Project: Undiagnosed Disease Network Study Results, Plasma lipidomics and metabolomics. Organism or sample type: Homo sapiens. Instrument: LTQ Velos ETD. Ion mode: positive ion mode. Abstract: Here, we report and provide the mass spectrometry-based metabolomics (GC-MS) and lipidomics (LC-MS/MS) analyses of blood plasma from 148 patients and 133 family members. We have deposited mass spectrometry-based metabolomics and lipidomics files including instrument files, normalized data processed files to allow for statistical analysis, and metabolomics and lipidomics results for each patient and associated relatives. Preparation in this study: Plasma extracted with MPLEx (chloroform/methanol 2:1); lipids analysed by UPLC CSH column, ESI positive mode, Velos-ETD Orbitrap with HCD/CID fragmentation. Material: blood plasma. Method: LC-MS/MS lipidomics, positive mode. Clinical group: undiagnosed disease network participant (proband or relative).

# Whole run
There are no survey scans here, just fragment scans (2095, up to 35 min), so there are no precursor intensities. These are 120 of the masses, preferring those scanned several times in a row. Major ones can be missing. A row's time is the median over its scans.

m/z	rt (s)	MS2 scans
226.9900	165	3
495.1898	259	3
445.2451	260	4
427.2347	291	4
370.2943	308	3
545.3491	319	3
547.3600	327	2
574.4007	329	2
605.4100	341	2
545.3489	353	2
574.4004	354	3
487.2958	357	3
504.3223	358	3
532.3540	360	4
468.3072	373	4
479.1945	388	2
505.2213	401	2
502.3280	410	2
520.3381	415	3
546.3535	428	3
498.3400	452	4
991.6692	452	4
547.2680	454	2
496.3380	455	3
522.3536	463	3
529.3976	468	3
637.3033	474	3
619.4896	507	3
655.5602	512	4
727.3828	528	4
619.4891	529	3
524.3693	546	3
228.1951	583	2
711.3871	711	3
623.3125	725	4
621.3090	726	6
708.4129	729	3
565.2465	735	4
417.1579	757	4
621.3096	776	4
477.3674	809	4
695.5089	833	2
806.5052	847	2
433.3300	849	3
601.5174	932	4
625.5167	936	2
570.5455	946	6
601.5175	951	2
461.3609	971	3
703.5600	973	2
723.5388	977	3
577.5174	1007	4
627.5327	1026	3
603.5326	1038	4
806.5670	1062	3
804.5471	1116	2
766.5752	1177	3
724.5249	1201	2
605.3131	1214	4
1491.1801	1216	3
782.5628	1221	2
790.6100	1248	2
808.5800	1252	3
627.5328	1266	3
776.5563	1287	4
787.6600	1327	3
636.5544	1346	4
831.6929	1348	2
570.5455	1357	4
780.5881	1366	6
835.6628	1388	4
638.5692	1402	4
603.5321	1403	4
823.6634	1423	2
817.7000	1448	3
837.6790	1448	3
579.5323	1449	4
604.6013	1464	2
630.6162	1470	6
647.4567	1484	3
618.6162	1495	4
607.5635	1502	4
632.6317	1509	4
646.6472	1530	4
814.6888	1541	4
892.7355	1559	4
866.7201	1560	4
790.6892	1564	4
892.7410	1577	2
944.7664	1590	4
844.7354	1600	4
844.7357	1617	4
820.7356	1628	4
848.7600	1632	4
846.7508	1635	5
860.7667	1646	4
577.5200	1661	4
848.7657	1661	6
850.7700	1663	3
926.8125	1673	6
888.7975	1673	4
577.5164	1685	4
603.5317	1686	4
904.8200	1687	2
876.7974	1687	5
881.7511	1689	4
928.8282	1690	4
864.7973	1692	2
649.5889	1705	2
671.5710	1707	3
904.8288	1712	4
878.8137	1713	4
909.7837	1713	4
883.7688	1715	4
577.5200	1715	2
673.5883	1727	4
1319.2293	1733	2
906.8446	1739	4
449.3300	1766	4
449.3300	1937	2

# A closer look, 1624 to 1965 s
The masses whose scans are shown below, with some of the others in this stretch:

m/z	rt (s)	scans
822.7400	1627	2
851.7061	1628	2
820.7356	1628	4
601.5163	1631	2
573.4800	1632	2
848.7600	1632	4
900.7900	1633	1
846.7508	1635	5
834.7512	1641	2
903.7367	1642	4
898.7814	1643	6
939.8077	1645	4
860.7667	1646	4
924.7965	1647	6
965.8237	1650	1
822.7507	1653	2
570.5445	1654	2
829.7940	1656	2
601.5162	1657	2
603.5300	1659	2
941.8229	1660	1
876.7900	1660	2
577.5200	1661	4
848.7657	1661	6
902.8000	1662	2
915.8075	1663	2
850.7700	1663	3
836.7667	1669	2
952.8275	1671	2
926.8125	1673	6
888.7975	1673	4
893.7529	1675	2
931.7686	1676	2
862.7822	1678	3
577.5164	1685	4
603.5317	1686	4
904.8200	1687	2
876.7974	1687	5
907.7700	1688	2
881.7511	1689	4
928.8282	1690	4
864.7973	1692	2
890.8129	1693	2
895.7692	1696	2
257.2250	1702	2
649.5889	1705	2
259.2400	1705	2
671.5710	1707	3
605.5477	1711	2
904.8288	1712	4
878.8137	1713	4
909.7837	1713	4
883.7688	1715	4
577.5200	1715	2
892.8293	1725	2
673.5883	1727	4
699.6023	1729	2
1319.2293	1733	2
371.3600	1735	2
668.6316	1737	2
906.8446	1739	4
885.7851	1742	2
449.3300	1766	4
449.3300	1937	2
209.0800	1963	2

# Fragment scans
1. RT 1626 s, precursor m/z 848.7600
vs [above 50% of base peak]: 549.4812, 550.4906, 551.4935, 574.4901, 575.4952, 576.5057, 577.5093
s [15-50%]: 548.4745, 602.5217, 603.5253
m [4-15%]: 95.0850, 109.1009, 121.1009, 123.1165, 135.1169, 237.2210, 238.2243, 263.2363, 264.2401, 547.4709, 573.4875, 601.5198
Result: Best ion formula, uncertain: C53H100NO6+. What was isolated is the M+2 isotope of that ion.

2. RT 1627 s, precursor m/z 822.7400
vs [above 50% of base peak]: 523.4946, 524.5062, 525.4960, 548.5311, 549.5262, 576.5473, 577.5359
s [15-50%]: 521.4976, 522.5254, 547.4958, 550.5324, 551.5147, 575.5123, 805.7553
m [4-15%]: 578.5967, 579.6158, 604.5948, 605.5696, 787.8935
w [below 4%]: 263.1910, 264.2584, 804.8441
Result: Best ion formula, uncertain: C51H98NO6+. What was isolated is the M+2 isotope of that ion.

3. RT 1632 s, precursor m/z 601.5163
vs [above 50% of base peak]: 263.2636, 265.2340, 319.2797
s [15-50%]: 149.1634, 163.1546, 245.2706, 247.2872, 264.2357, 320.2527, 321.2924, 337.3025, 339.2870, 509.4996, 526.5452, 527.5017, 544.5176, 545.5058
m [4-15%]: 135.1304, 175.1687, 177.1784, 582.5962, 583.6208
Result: Best ion formula, uncertain: C39H69O4+. A better scan would help confirm this.

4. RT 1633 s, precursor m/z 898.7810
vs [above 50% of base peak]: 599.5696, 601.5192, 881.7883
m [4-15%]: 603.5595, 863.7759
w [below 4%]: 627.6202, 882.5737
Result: Best ion formula, uncertain: C57H104NO6+.

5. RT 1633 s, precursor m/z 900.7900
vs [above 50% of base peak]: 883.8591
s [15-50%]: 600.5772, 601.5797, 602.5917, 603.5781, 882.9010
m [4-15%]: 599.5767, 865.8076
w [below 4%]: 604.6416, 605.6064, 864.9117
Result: Best ion formula, uncertain: C57H104NO6+. What was isolated is the M+2 isotope of that ion.

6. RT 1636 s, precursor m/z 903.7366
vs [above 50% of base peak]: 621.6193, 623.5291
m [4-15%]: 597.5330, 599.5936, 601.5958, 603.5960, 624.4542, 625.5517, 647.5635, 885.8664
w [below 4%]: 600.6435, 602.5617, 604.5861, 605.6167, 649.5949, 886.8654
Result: Composition C57H100NaO6+; not identified further. A better scan would help confirm this.

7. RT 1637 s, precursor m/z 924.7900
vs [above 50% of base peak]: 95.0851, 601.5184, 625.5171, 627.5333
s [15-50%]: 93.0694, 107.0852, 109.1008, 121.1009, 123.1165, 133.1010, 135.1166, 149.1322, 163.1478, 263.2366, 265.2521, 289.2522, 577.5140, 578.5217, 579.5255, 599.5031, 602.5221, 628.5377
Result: Best ion formula, uncertain: C59H104NO6+.

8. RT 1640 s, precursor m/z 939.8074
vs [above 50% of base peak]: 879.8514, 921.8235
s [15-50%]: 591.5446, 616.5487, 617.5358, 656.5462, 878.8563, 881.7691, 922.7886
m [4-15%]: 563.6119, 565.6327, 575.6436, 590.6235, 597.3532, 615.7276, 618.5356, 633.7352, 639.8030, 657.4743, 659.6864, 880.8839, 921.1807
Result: Best ion formula, uncertain: C59H107N2O6+. Another ion of the same compound would help confirm this.

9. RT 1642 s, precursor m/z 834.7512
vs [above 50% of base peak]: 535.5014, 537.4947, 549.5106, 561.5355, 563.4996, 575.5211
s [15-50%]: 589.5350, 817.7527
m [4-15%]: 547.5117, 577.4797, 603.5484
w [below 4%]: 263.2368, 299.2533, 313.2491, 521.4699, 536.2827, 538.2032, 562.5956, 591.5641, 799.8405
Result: Best ion formula, uncertain: C52H100NO6+.

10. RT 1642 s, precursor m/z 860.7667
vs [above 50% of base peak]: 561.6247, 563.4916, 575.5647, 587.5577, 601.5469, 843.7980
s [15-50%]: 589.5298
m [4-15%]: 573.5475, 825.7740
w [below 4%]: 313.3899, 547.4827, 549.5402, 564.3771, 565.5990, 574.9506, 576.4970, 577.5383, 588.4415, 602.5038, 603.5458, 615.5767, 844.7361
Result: Best ion formula, uncertain: C54H102NO6+.

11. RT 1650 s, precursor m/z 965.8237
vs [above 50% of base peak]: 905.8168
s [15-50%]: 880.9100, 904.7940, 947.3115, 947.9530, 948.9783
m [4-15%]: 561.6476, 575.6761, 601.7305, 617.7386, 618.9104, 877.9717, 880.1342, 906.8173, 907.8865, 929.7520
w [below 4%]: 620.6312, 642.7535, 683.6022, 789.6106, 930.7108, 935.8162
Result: Best ion formula, uncertain: C61H109N2O6+. Another ion of the same compound would help confirm this.

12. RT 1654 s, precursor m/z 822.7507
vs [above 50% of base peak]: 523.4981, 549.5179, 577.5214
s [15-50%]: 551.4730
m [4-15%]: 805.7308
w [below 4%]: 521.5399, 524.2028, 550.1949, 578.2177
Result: Best ion formula, uncertain: C51H100NO6+. A better scan would help confirm this.

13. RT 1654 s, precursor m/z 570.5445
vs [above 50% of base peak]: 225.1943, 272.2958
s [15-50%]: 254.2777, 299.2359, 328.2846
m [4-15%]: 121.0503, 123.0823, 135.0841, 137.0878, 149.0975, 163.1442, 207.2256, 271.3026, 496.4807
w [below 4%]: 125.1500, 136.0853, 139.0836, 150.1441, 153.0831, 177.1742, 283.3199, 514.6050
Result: Best ion formula, uncertain: C35H72NO4+. A better scan would help confirm this.

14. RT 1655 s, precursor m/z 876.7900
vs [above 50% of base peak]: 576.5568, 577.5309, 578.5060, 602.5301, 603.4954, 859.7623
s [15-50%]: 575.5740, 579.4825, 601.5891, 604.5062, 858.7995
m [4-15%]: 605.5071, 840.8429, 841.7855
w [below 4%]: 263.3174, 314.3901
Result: Best ion formula, uncertain: C55H104NO6+. What was isolated is the M+2 isotope of that ion.

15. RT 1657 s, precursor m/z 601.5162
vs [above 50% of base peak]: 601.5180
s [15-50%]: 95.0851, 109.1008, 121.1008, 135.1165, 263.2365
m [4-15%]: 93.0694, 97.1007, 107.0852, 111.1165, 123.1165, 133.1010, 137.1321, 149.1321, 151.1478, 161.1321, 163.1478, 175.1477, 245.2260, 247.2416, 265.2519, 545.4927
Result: Best ion formula, uncertain: C39H69O4+. Estimated probability 0.85.
Peak assignments:
93.0694 = C7H9+
95.0851 = C7H11+
97.1007 = C7H13+
107.0852 = C8H11+
109.1008 = C8H13+
111.1165 = C8H15+
121.1008 = C9H13+
123.1165 = C9H15+
133.1010 = C10H13+
135.1165 = C10H15+
137.1321 = C10H17+
149.1321 = C11H17+
151.1478 = C11H19+
161.1321 = C12H17+
163.1478 = C12H19+
175.1477 = C13H19+
245.2260 = C18H29+
247.2416 = C18H31+
263.2365 = C18H31O+
265.2519 = C18H33O+
545.4927 = C36H65O3+ (loss of C3H4O)
601.5180 = C39H69O4+ precursor

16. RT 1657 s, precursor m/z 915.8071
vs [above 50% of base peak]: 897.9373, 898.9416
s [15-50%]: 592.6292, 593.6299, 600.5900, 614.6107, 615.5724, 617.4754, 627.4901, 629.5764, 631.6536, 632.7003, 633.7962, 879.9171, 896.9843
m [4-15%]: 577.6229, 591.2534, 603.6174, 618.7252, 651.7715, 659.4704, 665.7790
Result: Best ion formula, uncertain: C57H107N2O6+. Another ion of the same compound would help confirm this.

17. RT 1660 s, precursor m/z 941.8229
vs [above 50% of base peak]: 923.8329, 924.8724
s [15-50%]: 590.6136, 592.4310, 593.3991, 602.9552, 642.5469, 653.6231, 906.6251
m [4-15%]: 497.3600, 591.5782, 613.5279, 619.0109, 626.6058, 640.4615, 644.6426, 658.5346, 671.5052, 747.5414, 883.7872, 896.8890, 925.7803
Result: Composition C59H109N2O6+; not identified further. Another ion of the same compound would help confirm this.

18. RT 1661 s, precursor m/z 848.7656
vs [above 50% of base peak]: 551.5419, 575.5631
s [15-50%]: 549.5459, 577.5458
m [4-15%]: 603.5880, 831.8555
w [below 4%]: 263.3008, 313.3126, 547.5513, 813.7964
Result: Composition C53H102NO6+; not identified further. Estimated probability 0.96. Class: Glycerolipids. A better scan would help confirm this.

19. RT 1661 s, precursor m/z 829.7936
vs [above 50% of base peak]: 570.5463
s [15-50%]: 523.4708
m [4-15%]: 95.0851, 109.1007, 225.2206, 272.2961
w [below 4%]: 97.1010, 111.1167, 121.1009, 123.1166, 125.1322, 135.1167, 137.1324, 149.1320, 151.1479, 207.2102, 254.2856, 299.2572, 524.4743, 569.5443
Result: Small ions: 109.1007 C8H13+, 95.0851 C7H11+.

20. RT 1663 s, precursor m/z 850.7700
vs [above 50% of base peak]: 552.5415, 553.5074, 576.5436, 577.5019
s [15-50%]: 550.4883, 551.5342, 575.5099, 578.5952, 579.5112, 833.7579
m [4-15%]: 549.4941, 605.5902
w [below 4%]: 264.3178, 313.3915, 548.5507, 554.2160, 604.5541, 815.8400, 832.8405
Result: Best ion formula, uncertain: C53H102NO6+. What was isolated is the M+2 isotope of that ion.

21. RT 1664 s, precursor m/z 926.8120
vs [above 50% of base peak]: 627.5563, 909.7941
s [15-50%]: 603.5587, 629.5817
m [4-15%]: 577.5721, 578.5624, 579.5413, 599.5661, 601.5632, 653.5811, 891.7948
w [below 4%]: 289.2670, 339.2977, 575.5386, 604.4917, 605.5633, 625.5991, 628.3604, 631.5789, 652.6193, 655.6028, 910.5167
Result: Best ion formula, uncertain: C59H108NO6+. A better scan would help confirm this.

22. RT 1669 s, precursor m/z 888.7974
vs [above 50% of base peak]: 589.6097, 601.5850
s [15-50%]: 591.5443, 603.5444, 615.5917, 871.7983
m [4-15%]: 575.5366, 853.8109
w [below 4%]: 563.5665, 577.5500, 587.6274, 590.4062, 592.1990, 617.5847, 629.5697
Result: Best ion formula, uncertain: C56H106NO6+.

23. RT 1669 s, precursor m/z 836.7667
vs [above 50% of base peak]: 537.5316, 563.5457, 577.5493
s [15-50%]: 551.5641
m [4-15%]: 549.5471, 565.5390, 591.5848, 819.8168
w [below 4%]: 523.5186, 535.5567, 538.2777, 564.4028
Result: Best ion formula, uncertain: C52H102NO6+. A better scan would help confirm this.

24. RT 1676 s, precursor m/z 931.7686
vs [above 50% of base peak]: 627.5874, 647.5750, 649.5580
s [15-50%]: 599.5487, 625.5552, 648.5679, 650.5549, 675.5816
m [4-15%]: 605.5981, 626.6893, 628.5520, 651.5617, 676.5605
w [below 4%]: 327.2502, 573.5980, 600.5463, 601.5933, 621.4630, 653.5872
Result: Composition C59H104NaO6+; not identified further. Estimated probability 0.94. Class: Glycerolipids. A better scan would help confirm this.
Peak assignments:
625.5552 = C42H73O3+
627.5874 = C46H75+
628.5520 = C43H73NaO+•
647.5750 = C45H75O2+
648.5679 = C41H76O5+•

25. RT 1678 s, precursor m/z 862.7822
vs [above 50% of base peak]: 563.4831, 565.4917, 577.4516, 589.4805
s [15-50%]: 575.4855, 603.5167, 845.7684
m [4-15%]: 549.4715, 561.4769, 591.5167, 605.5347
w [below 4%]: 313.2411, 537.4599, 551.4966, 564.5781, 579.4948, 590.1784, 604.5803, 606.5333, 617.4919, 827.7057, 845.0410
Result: Composition C54H104NO6+; not identified further. Much of the strong signal is not assigned to this ion.

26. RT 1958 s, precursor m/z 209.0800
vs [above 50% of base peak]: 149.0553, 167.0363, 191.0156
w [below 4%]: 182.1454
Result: Composition C11H13O4+; not identified further. A better scan would help confirm this. Much of the strong signal is not assigned to this ion.

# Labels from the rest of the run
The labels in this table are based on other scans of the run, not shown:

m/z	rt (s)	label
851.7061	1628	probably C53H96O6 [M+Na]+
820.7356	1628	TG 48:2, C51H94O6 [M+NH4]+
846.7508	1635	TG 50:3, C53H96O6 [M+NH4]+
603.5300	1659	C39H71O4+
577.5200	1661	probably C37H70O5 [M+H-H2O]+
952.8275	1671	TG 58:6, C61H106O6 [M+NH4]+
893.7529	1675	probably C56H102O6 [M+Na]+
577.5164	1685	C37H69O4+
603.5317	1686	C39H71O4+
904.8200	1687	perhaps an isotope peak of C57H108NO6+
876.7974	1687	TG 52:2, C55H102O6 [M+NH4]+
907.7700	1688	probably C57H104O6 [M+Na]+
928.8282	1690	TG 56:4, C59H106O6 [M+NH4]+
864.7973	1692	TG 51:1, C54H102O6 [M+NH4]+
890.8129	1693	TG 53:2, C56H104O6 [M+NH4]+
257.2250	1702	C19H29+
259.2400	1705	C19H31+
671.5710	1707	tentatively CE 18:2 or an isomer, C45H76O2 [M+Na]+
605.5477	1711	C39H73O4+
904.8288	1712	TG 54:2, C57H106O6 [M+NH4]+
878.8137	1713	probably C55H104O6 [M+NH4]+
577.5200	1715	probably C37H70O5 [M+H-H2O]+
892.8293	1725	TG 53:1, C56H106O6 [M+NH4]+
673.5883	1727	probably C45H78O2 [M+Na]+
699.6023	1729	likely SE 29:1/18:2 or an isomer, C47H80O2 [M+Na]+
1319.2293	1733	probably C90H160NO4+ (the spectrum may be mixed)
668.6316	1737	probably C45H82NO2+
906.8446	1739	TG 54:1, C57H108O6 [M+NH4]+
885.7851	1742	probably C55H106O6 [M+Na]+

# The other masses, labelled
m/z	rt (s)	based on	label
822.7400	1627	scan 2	perhaps an isotope peak of C51H98NO6+
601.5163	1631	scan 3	tentatively C39H69O4+
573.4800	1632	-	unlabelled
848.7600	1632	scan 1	perhaps an isotope peak of C53H100NO6+
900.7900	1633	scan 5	perhaps an isotope peak of C57H104NO6+
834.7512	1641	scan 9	tentatively C52H100NO6+
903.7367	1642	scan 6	probably C57H100NaO6+
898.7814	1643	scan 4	tentatively C57H104NO6+
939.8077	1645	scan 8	tentatively C59H107N2O6+
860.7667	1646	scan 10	tentatively C54H102NO6+
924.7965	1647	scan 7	perhaps an isotope peak of C59H104NO6+
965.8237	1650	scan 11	tentatively C61H109N2O6+
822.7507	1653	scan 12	tentatively C51H100NO6+
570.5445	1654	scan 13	tentatively C35H72NO4+
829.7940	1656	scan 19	unlabelled
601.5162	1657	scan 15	tentatively C39H69O4+
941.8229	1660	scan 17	probably C59H109N2O6+
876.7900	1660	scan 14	perhaps an isotope peak of C55H104NO6+
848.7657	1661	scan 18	probably C53H102NO6+
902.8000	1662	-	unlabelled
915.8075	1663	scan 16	tentatively C57H107N2O6+
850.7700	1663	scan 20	perhaps an isotope peak of C53H102NO6+
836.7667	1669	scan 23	tentatively C52H102NO6+
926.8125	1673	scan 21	tentatively C59H108NO6+
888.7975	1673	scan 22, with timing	probably [M+NH4]+ of the molecule that gives 893.7529 (C56H102O6)
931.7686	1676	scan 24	probably C59H104NaO6+
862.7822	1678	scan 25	probably C54H104NO6+ (the spectrum may be mixed)
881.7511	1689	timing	probably [M+Na]+ of the molecule that gives 876.7974 (TG 52:2)
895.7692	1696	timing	probably [M+Na]+ of the molecule that gives 890.8129 (TG 53:2)
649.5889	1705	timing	probably [M+H]+ of the molecule that gives 671.5710 (tentatively CE 18:2 or an isomer)
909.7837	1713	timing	probably [M+Na]+ of the molecule that gives 904.8288 (TG 54:2)
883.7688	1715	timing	probably [M+Na]+ of the molecule that gives 878.8137 (C55H104O6)
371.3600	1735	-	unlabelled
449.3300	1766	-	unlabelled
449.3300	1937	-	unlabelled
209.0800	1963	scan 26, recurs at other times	probably C11H13O4+ (the spectrum may be mixed) (perhaps background, or a peak's tail)

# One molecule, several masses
- At 1675 s, 2 masses probably come from one molecule, C56H102O6: 893.7529 [M+Na]+ and 888.7975 [M+NH4]+.
- At 1687 s, 2 masses probably come from one molecule, TG 52:2 (C55H102O6): 876.7974 [M+NH4]+ and 881.7511 [M+Na]+.
- At 1693 s, 2 masses probably come from one molecule, TG 53:2 (C56H104O6): 890.8129 [M+NH4]+ and 895.7692 [M+Na]+.
- At 1707 s, 2 masses probably come from one molecule, tentatively CE 18:2 or an isomer (C45H76O2): 671.5710 [M+Na]+ and 649.5889 [M+H]+.
- At 1712 s, 2 masses probably come from one molecule, TG 54:2 (C57H106O6): 904.8288 [M+NH4]+ and 909.7837 [M+Na]+.
- At 1713 s, 2 masses probably come from one molecule, C55H104O6: 878.8137 [M+NH4]+ and 883.7688 [M+Na]+.